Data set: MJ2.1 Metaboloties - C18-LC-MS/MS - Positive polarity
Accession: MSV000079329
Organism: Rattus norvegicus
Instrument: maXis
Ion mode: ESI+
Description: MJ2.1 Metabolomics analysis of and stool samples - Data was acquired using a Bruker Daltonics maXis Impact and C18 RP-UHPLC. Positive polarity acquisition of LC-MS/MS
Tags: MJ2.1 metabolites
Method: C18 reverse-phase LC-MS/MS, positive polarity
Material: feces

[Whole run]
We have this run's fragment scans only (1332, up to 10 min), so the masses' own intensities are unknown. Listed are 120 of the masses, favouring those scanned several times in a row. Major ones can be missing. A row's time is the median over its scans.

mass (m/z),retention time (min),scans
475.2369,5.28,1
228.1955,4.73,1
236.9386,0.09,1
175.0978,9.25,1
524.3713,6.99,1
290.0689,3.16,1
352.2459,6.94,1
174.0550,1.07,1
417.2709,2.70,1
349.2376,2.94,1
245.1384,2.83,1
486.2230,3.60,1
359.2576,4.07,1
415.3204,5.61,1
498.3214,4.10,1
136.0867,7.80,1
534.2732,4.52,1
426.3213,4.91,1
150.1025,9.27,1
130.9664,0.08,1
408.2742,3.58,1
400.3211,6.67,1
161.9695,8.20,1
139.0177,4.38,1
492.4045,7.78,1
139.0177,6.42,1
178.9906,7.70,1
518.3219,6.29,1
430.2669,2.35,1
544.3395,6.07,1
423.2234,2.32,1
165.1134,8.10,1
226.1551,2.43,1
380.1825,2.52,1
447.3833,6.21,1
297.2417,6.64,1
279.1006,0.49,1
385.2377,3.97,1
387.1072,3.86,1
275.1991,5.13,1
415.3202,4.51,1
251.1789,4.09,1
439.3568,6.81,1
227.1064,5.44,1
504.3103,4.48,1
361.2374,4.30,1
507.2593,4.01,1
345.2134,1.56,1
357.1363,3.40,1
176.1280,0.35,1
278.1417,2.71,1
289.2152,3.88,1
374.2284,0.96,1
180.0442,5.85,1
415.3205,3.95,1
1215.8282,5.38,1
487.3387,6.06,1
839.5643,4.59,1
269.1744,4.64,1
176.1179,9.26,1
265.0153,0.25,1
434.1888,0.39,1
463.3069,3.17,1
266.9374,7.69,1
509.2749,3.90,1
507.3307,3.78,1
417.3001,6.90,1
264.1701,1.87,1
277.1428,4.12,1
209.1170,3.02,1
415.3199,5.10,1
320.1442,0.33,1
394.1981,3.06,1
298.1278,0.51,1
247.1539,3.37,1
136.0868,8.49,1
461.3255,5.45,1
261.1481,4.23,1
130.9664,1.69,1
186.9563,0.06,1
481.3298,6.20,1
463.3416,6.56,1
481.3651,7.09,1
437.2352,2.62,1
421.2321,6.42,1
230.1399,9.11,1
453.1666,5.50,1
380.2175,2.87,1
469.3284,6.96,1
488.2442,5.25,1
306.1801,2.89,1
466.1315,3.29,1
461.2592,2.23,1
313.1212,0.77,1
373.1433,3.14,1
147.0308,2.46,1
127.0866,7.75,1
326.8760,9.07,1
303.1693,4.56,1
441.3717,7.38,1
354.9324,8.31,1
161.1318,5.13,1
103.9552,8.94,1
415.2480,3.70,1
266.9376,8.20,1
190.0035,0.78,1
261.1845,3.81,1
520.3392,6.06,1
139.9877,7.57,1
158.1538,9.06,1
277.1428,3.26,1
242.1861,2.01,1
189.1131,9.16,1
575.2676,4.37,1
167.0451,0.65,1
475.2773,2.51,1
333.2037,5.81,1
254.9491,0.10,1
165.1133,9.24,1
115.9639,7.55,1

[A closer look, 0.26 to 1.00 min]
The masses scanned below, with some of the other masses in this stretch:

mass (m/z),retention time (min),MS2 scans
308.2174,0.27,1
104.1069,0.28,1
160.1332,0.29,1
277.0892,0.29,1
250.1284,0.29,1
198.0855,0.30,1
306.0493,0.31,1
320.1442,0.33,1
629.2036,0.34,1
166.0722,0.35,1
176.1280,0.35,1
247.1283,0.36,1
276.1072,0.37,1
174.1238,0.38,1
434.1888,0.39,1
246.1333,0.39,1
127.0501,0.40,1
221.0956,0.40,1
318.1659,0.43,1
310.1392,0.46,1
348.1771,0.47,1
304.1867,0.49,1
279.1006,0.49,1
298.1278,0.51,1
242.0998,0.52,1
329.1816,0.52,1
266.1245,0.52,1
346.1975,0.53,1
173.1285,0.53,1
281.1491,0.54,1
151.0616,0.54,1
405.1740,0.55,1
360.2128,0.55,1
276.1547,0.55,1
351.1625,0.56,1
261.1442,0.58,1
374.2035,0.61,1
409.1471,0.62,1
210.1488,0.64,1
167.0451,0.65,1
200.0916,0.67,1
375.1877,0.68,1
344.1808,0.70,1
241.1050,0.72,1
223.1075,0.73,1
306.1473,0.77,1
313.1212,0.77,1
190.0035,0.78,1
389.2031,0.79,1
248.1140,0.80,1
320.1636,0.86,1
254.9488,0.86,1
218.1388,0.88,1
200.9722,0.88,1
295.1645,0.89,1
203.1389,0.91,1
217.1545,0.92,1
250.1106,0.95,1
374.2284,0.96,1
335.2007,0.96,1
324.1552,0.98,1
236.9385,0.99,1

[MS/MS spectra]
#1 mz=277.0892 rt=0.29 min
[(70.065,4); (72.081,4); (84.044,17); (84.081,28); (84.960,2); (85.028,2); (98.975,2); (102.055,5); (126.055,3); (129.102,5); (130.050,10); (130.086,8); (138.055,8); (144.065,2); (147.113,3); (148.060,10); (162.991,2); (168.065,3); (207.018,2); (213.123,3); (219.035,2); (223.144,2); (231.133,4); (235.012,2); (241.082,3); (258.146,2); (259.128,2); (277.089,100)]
By mass alone: 144.065 C6H10NO3+, 130.050 C5H8NO3+, 102.055 C4H8NO2+, 85.028 C4H5O2+, 84.081 C5H10N+, 84.044 C4H6NO+, 72.081 C4H10N+, 70.065 C4H8N+. Formula: undetermined. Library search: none.

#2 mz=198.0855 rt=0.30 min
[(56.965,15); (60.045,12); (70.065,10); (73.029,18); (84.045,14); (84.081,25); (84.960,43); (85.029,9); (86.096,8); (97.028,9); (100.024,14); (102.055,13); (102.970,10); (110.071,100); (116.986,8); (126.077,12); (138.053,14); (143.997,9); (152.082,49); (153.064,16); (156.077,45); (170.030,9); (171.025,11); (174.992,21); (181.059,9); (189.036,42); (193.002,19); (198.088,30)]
[M+Na]+ of C6H13N3O3; best candidate, uncertain: Citrulline, NC(=O)NCCCC(N)C(=O)O. This ion alone may not settle the call. Confidence 0.69.
Peak assignments:
181.059 C6H10N2NaO3+ (loss of NH3)
156.077 C6H10N3O2+
153.064 C5H10N2NaO2+ (loss of CH3NO)
138.053 C5H9NNaO2+ (loss of CH4N2O)
110.071 C5H8N3+
102.055 C4H8NO2+ (loss of C2H5N2NaO)
97.028 C5H5O2+
86.096 C5H12N+ (loss of CHN2NaO3)
85.029 C4H5O2+ (loss of C2H8N3NaO)
84.081 C5H10N+ (loss of CH3N2NaO3)
84.045 C4H6NO+ (loss of C2H7N2NaO2)
73.029 C3H5O2+ (loss of C3H8N3NaO)
70.065 C4H8N+ (loss of C2H5N2NaO3)
60.045 C2H6NO+ (loss of C4H7N2NaO2)

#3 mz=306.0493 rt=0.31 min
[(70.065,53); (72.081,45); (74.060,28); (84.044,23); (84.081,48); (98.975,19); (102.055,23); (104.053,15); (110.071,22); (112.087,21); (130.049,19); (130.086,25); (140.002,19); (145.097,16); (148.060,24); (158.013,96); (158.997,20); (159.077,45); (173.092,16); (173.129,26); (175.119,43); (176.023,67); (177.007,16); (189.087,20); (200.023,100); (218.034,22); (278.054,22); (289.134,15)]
Likely metal adduct ion. Confidence 0.52.

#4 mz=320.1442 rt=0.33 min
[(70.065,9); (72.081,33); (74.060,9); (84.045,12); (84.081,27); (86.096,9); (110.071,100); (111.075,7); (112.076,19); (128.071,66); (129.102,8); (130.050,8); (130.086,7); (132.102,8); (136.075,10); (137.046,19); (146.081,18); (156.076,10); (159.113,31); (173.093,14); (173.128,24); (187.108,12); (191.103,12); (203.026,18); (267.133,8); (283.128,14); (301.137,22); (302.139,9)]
Losses from the precursor: C5H7NO3 to 191.103. By mass alone: 159.113 C7H15N2O2+, 156.076 C6H10N3O2+, 146.081 C6H12NO3+, 132.102 C6H14NO2+, 130.050 C5H8NO3+, 112.076 C6H10NO+, 110.071 C5H8N3+, 86.096 C5H12N+, 84.081 C5H10N+, 84.045 C4H6NO+, 74.060 C3H8NO+, 72.081 C4H10N+, 70.065 C4H8N+. Formula candidates: C12H22N3O7+, score 0.23. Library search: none.

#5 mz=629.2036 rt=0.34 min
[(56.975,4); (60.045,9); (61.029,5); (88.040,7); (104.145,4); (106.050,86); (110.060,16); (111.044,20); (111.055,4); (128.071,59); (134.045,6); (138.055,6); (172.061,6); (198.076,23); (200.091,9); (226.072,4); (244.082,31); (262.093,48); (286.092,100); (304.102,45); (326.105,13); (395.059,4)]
Formula candidates: C23H37N2O18+, score 0.52. If C23H37N2O18+: peaks explained: 304.102 C12H18NO8+, 286.092 C12H16NO7+, 262.093 C10H16NO7+, 244.082 C10H14NO6+, 226.072 C10H12NO5+, 200.091 C9H14NO4+, 198.076 C9H12NO4+, 172.061 C7H10NO4+, 138.055 C7H8NO2+, 134.045 C4H8NO4+, 128.071 C6H10NO2+, 111.044 C6H7O2+, 110.060 C6H8NO+, 106.050 C3H8NO3+, 88.040 C3H6NO2+, 61.029 C2H5O2+, 60.045 C2H6NO+. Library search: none.

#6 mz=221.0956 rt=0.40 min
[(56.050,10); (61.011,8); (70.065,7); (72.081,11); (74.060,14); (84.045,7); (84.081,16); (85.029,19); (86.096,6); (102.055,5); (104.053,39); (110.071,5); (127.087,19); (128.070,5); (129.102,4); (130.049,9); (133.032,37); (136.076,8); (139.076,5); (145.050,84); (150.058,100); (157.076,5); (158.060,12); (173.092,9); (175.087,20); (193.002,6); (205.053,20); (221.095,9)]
Likely formula C8H16N2O3S ([M+H]+, ion C8H17N2O3S+). Confidence 0.99. Class: Carboxylic acids and derivatives.
Peak assignments:
221.095 C8H17N2O3S+ precursor
173.092 C7H13N2O3+ (loss of CH4S)
150.058 C5H12NO2S+ (loss of C3H5NO)
139.076 C8H11O2+
136.076 C8H10NO+
133.032 C5H9O2S+ (loss of C3H8N2O)
130.049 C5H8NO3+ (loss of C3H9NS)
129.102 C6H13N2O+ (loss of C2H4O2S)
128.070 C6H10NO2+ (loss of C2H7NOS)
127.087 C6H11N2O+ (loss of C2H6O2S)
104.053 C4H10NS+ (loss of C4H7NO3)
102.055 C4H8NO2+ (loss of C4H9NOS)
86.096 C5H12N+ (loss of C3H5NO3S)
85.029 C4H5O2+ (loss of C4H12N2OS)
84.081 C5H10N+ (loss of C3H7NO3S)
84.045 C4H6NO+ (loss of C4H11NO2S)
74.060 C3H8NO+ (loss of C5H9NO2S)
72.081 C4H10N+ (loss of C4H7NO3S)
70.065 C4H8N+ (loss of C4H9NO3S)
61.011 C2H5S+ (loss of C6H12N2O3)
56.050 C3H6N+ (loss of C5H11NO3S)

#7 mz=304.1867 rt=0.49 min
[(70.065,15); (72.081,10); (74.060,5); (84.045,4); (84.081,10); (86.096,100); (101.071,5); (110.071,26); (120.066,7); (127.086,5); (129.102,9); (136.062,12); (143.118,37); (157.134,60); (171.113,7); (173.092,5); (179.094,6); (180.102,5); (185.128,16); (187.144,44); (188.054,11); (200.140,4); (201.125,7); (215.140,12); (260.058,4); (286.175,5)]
Likely formula C13H25N3O5 ([M+H]+, ion C13H26N3O5+). Confidence 0.99. Class: Polypeptides.
Possible structures for C13H25N3O5 [M+H]+ (probability):
Ile-Ala-Thr, CCC(C)C(N)C(=O)NC(C)C(=O)NC(C(=O)O)C(C)O (24%)
Leu-Ala-Thr, CC(C)CC(N)C(=O)NC(C)C(=O)NC(C(=O)O)C(C)O (6%)
not listed (70%)
Peak assignments:
286.175 C13H24N3O4+ (loss of H2O)
215.140 C10H19N2O3+ (loss of C3H7NO2)
200.140 C9H18N3O2+ (loss of C4H8O3)
187.144 C9H19N2O2+ (loss of C4H7NO3)
185.128 C9H17N2O2+ (loss of C4H9NO3)
180.102 C10H14NO2+
173.092 C7H13N2O3+ (loss of C6H13NO2)
171.113 C8H15N2O2+ (loss of C5H11NO3)
157.134 C8H17N2O+ (loss of C5H9NO4)
143.118 C7H15N2O+ (loss of C6H11NO4)
129.102 C6H13N2O+ (loss of C7H13NO4)
127.086 C6H11N2O+ (loss of C7H15NO4)
120.066 C4H10NO3+ (loss of C9H16N2O2)
110.071 C5H8N3+ (loss of C8H18O5)
101.071 C4H9N2O+
86.096 C5H12N+
84.081 C5H10N+
84.045 C4H6NO+
74.060 C3H8NO+
72.081 C4H10N+
70.065 C4H8N+

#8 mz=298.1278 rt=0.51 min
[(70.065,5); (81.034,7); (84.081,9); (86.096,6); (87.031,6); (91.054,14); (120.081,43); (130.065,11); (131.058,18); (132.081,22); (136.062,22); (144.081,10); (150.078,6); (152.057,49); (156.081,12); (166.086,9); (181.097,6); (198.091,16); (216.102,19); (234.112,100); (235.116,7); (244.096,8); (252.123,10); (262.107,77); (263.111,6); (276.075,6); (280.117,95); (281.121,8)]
Likely formula C14H19NO6 ([M+H]+, ion C14H20NO6+). Confidence 0.95. Class: Carboxylic acids and derivatives.
Possible structures for C14H19NO6 [M+H]+ (probability):
O=C(O)C(Cc1ccccc1)NCC1(O)OCC(O)C1O (24%)
O=C(O)C(Cc1ccccc1)NCC(=O)C(O)C(O)CO (19%)
not listed (57%)
Peak assignments:
280.117 C14H18NO5+ (loss of H2O)
262.107 C14H16NO4+ (loss of 2 H2O)
252.123 C13H18NO4+ (loss of CH2O2)
244.096 C14H14NO3+ (loss of 3 H2O)
234.112 C13H16NO3+ (loss of CH2O2 + H2O)
216.102 C13H14NO2+
198.091 C13H12NO+
166.086 C9H12NO2+ (loss of C5H8O4)
156.081 C11H10N+
144.081 C10H10N+ (loss of C4H10O6)
132.081 C9H10N+ (loss of C5H10O6)
130.065 C9H8N+ (loss of C5H12O6)
120.081 C8H10N+ (loss of C6H10O6)
91.054 C7H7+
86.096 C5H12N+
84.081 C5H10N+
81.034 C5H5O+
70.065 C4H8N+

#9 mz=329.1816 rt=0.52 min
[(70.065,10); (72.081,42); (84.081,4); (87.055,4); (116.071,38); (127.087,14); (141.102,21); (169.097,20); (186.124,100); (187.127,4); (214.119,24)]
Tentatively Asn-Val-Pro, CC(C)C(NC(=O)C(N)CC(N)=O)C(=O)N1CCCC1C(=O)O or a related isomer (C14H24N4O5, [M+H]+). Confidence 0.62. Class: Carboxylic acids and derivatives.
Peak assignments:
214.119 C9H16N3O3+ (loss of C5H9NO2)
186.124 C8H16N3O2+ (loss of C6H9NO3)
169.097 C8H13N2O2+ (loss of C6H12N2O3)
141.102 C7H13N2O+ (loss of C7H12N2O4)
127.087 C6H11N2O+
116.071 C5H10NO2+
87.055 C3H7N2O+
72.081 C4H10N+
70.065 C4H8N+

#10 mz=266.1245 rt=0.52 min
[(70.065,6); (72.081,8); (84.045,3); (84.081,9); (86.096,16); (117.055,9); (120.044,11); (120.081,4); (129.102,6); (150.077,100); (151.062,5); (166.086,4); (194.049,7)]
Likely formula C11H15N5O3 ([M+H]+, ion C11H16N5O3+). Confidence 0.95. Class: Purine nucleosides.
Peak assignments:
151.062 C6H7N4O+ (loss of C5H9NO2)
150.077 C6H8N5+ (loss of C5H8O3)
129.102 C6H13N2O+ (loss of C5H3N3O2)
120.081 C8H10N+ (loss of C3H6N4O3)
120.044 C7H6NO+ (loss of C4H10N4O2)
117.055 C5H9O3+ (loss of C6H7N5)
86.096 C5H12N+ (loss of C6H4N4O3)
84.081 C5H10N+ (loss of C6H6N4O3)
72.081 C4H10N+ (loss of C7H6N4O3)
70.065 C4H8N+ (loss of C7H8N4O3)

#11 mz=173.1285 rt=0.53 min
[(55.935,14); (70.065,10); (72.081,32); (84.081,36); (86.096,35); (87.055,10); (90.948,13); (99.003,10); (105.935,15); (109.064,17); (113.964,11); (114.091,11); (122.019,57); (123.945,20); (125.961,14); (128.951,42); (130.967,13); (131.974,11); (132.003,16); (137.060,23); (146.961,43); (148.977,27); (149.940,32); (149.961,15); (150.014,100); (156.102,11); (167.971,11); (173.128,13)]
Likely formula C8H16N2O2 ([M+H]+, ion C8H17N2O2+). Some main peaks are unassigned, so the spectrum may be mixed.

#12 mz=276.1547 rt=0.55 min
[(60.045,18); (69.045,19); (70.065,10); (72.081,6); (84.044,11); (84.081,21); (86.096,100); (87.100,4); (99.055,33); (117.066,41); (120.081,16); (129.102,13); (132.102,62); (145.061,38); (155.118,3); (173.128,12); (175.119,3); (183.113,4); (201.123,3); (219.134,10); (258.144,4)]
Likely formula C11H21N3O5 ([M+H]+, ion C11H22N3O5+). Confidence 1.00. Class: Carboxylic acids and derivatives.
Possible structures for C11H21N3O5 [M+H]+ (probability):
Gly-Ser-Leu, CC(C)CC(NC(=O)C(CO)NC(=O)CN)C(=O)O (41%)
Gly-Ser-Ile, CCC(C)C(NC(=O)C(CO)NC(=O)CN)C(=O)O (6%)
not listed (53%)
Peak assignments:
219.134 C9H19N2O4+ (loss of C2H3NO)
173.128 C8H17N2O2+ (loss of C3H5NO3)
145.061 C5H9N2O3+ (loss of C6H13NO2)
132.102 C6H14NO2+ (loss of C5H8N2O3)
129.102 C6H13N2O+ (loss of C5H9NO4)
120.081 C8H10N+
117.066 C4H9N2O2+ (loss of C7H13NO3)
99.055 C4H7N2O+ (loss of C7H15NO4)
86.096 C5H12N+ (loss of C6H10N2O5)
84.081 C5H10N+ (loss of C6H12N2O5)
84.044 C4H6NO+ (loss of C7H16N2O4)
72.081 C4H10N+
70.065 C4H8N+
69.045 C3H5N2+
60.045 C2H6NO+

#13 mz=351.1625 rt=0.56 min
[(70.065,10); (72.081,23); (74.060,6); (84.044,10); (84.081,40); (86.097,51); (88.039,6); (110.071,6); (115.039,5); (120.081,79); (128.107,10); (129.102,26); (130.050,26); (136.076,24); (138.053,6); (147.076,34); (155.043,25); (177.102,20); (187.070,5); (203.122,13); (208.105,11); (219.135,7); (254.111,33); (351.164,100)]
Appears at about the same time as scan 9, and together they fit one molecule, C14H24N4O5, as [M+H]+ there and [M+Na]+ here. That would make the ion C14H24N4NaO5+.
Peak assignments:
351.164 C14H24N4NaO5+ precursor
254.111 C9H17N3NaO4+ (loss of C5H7NO)
208.105 C8H15N3NaO2+ (loss of C6H9NO3)
177.102 C10H13N2O+ (loss of C4H11N2NaO4)
155.043 C4H8N2NaO3+ (loss of C10H16N2O2)
147.076 C5H11N2O3+
138.053 C5H9NNaO2+
136.076 C8H10NO+
130.050 C5H8NO3+
129.102 C6H13N2O+
128.107 C7H14NO+
120.081 C8H10N+
115.039 C5H7O3+
110.071 C5H8N3+
88.039 C3H6NO2+
86.097 C5H12N+
84.081 C5H10N+
84.044 C4H6NO+
74.060 C3H8NO+
72.081 C4H10N+
70.065 C4H8N+

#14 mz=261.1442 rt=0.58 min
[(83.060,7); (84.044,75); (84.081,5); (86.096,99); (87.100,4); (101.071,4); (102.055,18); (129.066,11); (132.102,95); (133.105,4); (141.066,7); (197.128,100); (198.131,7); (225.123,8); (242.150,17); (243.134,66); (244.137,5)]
Likely formula C11H20N2O5 ([M+H]+, ion C11H21N2O5+). Confidence 0.99. Class: Carboxylic acids and derivatives.
Possible structures for C11H20N2O5 [M+H]+ (probability):
glutamylisoleucine, CCC(C)C(NC(=O)C(N)CCC(=O)O)C(=O)O (43%)
Glu-Leu, CC(C)CC(NC(=O)C(N)CCC(=O)O)C(=O)O (3%)
gamma-Glu-Ile, CCC(C)C(NC(=O)CCC(N)C(=O)O)C(=O)O (3%)
not listed (51%)
Peak assignments:
243.134 C11H19N2O4+ (loss of H2O)
225.123 C11H17N2O3+ (loss of 2 H2O)
197.128 C10H17N2O2+ (loss of CH2O2 + H2O)
141.066 C6H9N2O2+ (loss of C5H12O3)
132.102 C6H14NO2+ (loss of C5H7NO3)
129.066 C5H9N2O2+ (loss of C6H12O3)
102.055 C4H8NO2+ (loss of C7H13NO3)
101.071 C4H9N2O+ (loss of C7H12O4)
86.096 C5H12N+ (loss of C6H9NO5)
84.081 C5H10N+ (loss of C6H11NO5)
84.044 C4H6NO+ (loss of C7H15NO4)
83.060 C4H7N2+ (loss of C7H14O5)

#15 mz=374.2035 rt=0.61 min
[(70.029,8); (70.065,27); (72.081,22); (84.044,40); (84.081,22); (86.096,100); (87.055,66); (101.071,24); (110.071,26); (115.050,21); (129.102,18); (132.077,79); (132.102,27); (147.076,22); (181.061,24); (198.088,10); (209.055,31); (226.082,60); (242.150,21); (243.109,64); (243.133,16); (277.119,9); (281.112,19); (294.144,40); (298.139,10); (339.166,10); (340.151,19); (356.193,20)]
Tentatively Asn-Gln-Ile, CCC(C)C(NC(=O)C(CCC(N)=O)NC(=O)C(N)CC(N)=O)C(=O)O or a related isomer (C15H27N5O6, [M+H]+). Confidence 0.51. Class: Polypeptides.
Possible structures for C15H27N5O6 [M+H]+ (probability):
Asn-Gln-Ile, CCC(C)C(NC(=O)C(CCC(N)=O)NC(=O)C(N)CC(N)=O)C(=O)O (20%)
Asn-Gln-Leu, CC(C)CC(NC(=O)C(CCC(N)=O)NC(=O)C(N)CC(N)=O)C(=O)O (11%)
not listed (69%)
Peak assignments:
356.193 C15H26N5O5+ (loss of H2O)
339.166 C15H23N4O5+ (loss of H2O + NH3)
298.139 C13H20N3O5+ (loss of C2H8N2O)
294.144 C14H20N3O4+
281.112 C13H17N2O5+
277.119 C14H17N2O4+
243.133 C11H19N2O4+ (loss of C4H9N3O2)
243.109 C9H15N4O4+ (loss of C6H13NO2)
242.150 C11H20N3O3+ (loss of C4H8N2O3)
226.082 C9H12N3O4+ (loss of C6H16N2O2)
198.088 C8H12N3O3+ (loss of C7H16N2O3)
181.061 C8H9N2O3+ (loss of C7H19N3O3)
147.076 C5H11N2O3+
132.102 C6H14NO2+
132.077 C4H10N3O2+
129.102 C6H13N2O+
115.050 C4H7N2O2+
110.071 C5H8N3+
101.071 C4H9N2O+
87.055 C3H7N2O+
86.096 C5H12N+
84.081 C5H10N+
84.044 C4H6NO+
72.081 C4H10N+
70.065 C4H8N+
70.029 C3H4NO+

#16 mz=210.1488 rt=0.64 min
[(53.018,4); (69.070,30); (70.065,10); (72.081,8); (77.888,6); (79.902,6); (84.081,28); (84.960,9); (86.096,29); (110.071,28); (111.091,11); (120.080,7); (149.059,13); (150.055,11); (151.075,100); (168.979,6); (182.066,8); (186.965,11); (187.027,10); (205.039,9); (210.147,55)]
Losses from the precursor: C3H9N to 151.075. By mass alone: 120.080 C8H10N+, 86.096 C5H12N+, 84.081 C5H10N+, 72.081 C4H10N+, 70.065 C4H8N+, 69.070 C5H9+. Formula candidates: C12H20NO2+, score 0.40. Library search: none.

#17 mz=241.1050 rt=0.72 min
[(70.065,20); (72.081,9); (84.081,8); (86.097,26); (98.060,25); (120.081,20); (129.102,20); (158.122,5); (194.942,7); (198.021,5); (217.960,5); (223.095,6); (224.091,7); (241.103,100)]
Losses from the precursor: H2O to 223.095. By mass alone: 120.081 C8H10N+, 86.097 C5H12N+, 84.081 C5H10N+, 72.081 C4H10N+, 70.065 C4H8N+. Formula: undetermined. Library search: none.

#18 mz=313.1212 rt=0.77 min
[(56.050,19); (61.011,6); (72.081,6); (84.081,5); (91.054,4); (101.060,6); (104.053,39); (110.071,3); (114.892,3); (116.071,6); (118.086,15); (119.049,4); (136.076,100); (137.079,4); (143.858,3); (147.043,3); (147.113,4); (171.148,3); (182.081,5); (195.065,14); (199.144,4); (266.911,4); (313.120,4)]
Likely formula C14H20N2O4S ([M+H]+, ion C14H21N2O4S+). Confidence 0.95. Class: Carboxylic acids and derivatives.
Possible structures for C14H20N2O4S [M+H]+ (probability):
Tyr-Met, CSCCC(NC(=O)C(N)Cc1ccc(O)cc1)C(=O)O (9%)
Methionyl-tyrosine, CSCCC(N)C(=O)NC(Cc1ccc(O)cc1)C(=O)O (9%)
not listed (82%)
Peak assignments:
313.120 C14H21N2O4S+ precursor
195.065 C10H11O4+ (loss of C4H10N2S)
182.081 C9H12NO3+ (loss of C5H9NOS)
136.076 C8H10NO+ (loss of C6H11NO3S)
118.086 C5H12NO2+ (loss of C9H9NO2S)
116.071 C5H10NO2+ (loss of C9H11NO2S)
104.053 C4H10NS+
101.060 C5H9O2+
84.081 C5H10N+
72.081 C4H10N+
61.011 C2H5S+
56.050 C3H6N+

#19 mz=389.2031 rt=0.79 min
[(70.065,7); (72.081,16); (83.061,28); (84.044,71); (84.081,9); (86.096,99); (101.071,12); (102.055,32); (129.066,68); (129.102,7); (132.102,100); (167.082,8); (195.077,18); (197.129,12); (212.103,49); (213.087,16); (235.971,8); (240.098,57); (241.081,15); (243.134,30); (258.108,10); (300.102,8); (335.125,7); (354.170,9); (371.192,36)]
Tentatively Gln-Glu-Leu, CC(C)CC(NC(=O)C(CCC(=O)O)NC(=O)C(N)CCC(N)=O)C(=O)O or a related isomer (C16H28N4O7, [M+H]+). Confidence 0.50. Class: Carboxylic acids and derivatives.
Possible structures for C16H28N4O7 [M+H]+ (probability):
Gln-Glu-Leu, CC(C)CC(NC(=O)C(CCC(=O)O)NC(=O)C(N)CCC(N)=O)C(=O)O (34%)
Gln-Glu-Ile, CCC(C)C(NC(=O)C(CCC(=O)O)NC(=O)C(N)CCC(N)=O)C(=O)O (9%)
Glu-Gln-Leu, CC(C)CC(NC(=O)C(CCC(N)=O)NC(=O)C(N)CCC(=O)O)C(=O)O (8%)
not listed (49%)
Peak assignments:
371.192 C16H27N4O6+ (loss of H2O)
258.108 C10H16N3O5+ (loss of C6H13NO2)
243.134 C11H19N2O4+ (loss of C5H10N2O3)
241.081 C10H13N2O5+ (loss of C6H16N2O2)
240.098 C10H14N3O4+ (loss of C6H15NO3)
213.087 C9H13N2O4+ (loss of C7H16N2O3)
212.103 C9H14N3O3+ (loss of C7H15NO4)
197.129 C10H17N2O2+ (loss of C6H12N2O5)
195.077 C9H11N2O3+ (loss of C7H18N2O4)
167.082 C8H11N2O2+
132.102 C6H14NO2+
129.102 C6H13N2O+
129.066 C5H9N2O2+
102.055 C4H8NO2+
101.071 C4H9N2O+
86.096 C5H12N+
84.081 C5H10N+
84.044 C4H6NO+
83.061 C4H7N2+
72.081 C4H10N+
70.065 C4H8N+

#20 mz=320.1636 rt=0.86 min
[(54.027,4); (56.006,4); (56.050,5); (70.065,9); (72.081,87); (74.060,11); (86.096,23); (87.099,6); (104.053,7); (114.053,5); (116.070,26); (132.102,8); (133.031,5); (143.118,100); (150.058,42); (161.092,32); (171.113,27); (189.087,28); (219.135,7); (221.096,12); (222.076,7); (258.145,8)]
Likely formula C13H25N3O4S ([M+H]+, ion C13H26N3O4S+). A better scan would help confirm this. Confidence 0.92.
Peak assignments:
258.145 C11H20N3O4+ (loss of C2H6S)
221.096 C8H17N2O3S+ (loss of C5H9NO)
189.087 C7H13N2O4+ (loss of C6H13NS)
171.113 C8H15N2O2+ (loss of C5H11NO2S)
161.092 C6H13N2O3+ (loss of C7H13NOS)
150.058 C5H12NO2S+ (loss of C8H14N2O2)
143.118 C7H15N2O+ (loss of C6H11NO3S)
133.031 C5H9O2S+ (loss of C8H17N3O2)
132.102 C6H14NO2+ (loss of C7H12N2O2S)
116.070 C5H10NO2+
104.053 C4H10NS+
86.096 C5H12N+
74.060 C3H8NO+
72.081 C4H10N+
70.065 C4H8N+
56.050 C3H6N+

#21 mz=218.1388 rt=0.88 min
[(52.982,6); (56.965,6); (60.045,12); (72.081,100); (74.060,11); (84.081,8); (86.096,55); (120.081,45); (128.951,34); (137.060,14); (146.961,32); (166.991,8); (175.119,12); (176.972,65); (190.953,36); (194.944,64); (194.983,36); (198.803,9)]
Ion formula probably C10H20NO4+. Some main peaks are unassigned, so the spectrum may be mixed.

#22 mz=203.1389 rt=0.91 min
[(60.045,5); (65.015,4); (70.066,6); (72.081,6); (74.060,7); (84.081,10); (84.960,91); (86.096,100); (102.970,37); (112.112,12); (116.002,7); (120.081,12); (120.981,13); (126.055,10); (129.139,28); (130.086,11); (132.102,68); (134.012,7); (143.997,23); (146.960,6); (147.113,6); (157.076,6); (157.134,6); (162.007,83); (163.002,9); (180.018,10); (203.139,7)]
Likely formula C9H18N2O3 ([M+H]+, ion C9H19N2O3+).

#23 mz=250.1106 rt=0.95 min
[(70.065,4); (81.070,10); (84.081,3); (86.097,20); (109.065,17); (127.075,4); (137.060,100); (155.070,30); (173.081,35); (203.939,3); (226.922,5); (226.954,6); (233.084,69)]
The ion is C10H20NO4S+. Confidence 0.98.
Peak assignments:
233.084 C10H17O4S+ (loss of NH3)
173.081 C8H13O4+ (loss of C2H7NS)
155.070 C8H11O3+
137.060 C8H9O2+
109.065 C7H9O+
81.070 C6H9+ (loss of C4H11NO4S)

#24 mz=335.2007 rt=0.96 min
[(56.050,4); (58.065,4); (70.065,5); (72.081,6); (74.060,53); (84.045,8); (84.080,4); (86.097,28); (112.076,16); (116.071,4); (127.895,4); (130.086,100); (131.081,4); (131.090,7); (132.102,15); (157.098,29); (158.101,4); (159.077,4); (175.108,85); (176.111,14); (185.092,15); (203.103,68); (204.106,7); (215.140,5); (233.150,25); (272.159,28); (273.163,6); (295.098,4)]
By mass alone: 132.102 C6H14NO2+, 130.086 C6H12NO2+, 86.097 C5H12N+, 84.045 C4H6NO+, 74.060 C3H8NO+, 72.081 C4H10N+. Formula candidates: C15H31N2O4S+, score 0.08. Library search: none.

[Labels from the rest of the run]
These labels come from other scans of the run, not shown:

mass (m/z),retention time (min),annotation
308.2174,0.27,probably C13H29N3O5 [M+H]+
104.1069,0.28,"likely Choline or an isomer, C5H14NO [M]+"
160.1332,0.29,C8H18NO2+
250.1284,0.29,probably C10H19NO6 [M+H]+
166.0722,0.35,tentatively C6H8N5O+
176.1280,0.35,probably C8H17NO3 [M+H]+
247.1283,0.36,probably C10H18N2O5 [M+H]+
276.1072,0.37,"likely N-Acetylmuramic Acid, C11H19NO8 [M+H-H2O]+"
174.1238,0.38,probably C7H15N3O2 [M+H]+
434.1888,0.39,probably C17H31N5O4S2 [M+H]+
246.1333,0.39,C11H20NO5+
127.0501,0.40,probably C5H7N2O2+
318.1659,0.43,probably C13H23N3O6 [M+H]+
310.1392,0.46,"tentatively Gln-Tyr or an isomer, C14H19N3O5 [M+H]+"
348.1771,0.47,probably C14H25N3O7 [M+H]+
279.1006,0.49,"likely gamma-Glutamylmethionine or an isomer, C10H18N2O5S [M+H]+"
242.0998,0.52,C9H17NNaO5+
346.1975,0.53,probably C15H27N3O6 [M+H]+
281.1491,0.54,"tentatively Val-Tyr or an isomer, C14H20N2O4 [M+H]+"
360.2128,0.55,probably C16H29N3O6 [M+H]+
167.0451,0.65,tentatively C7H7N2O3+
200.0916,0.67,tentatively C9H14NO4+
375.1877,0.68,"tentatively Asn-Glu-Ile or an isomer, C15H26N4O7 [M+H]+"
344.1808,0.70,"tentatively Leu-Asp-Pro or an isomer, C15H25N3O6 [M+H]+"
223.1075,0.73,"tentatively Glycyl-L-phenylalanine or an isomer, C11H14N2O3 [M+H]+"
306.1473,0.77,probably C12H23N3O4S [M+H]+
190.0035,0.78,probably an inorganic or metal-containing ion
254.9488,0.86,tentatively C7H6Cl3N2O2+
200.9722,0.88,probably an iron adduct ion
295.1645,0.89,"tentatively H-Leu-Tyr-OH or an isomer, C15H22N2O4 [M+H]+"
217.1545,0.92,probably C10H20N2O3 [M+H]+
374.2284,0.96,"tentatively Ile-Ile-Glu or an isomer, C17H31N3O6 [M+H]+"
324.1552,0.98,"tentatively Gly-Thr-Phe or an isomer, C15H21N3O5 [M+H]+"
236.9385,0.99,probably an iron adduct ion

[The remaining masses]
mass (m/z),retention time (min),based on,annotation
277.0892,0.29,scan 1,not assigned
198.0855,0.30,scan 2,"tentatively Citrulline, C6H13N3O3 [M+Na]+"
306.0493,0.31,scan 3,probably a metal adduct ion
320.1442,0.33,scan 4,not assigned
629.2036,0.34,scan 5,not assigned
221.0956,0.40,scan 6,probably C8H16N2O3S [M+H]+
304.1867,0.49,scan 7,probably C13H25N3O5 [M+H]+
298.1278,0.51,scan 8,probably C14H19NO6 [M+H]+
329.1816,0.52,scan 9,"tentatively Asn-Val-Pro or an isomer, C14H24N4O5 [M+H]+"
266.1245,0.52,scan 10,probably C11H15N5O3 [M+H]+
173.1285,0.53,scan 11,probably C8H16N2O2 [M+H]+ (the spectrum may be mixed)
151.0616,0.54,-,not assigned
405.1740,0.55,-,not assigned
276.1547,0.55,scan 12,probably C11H21N3O5 [M+H]+
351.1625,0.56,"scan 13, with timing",probably [M+Na]+ of the molecule that gives 329.1816 (tentatively Asn-Val-Pro or an isomer)
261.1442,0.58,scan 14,probably C11H20N2O5 [M+H]+
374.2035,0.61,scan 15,"tentatively Asn-Gln-Ile or an isomer, C15H27N5O6 [M+H]+"
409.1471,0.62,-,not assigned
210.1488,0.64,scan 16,not assigned
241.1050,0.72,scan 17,not assigned
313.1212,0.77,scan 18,probably C14H20N2O4S [M+H]+
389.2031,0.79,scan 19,"tentatively Gln-Glu-Leu or an isomer, C16H28N4O7 [M+H]+"
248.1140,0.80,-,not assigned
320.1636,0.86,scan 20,probably C13H25N3O4S [M+H]+
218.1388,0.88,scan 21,tentatively C10H20NO4+ (the spectrum may be mixed)
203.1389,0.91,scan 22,probably C9H18N2O3 [M+H]+
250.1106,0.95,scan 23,C10H20NO4S+
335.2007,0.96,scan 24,not assigned

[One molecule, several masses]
- At 0.52 min, 2 masses probably come from one molecule, tentatively Asn-Val-Pro or an isomer (C14H24N4O5): 329.1816 [M+H]+ and 351.1625 [M+Na]+.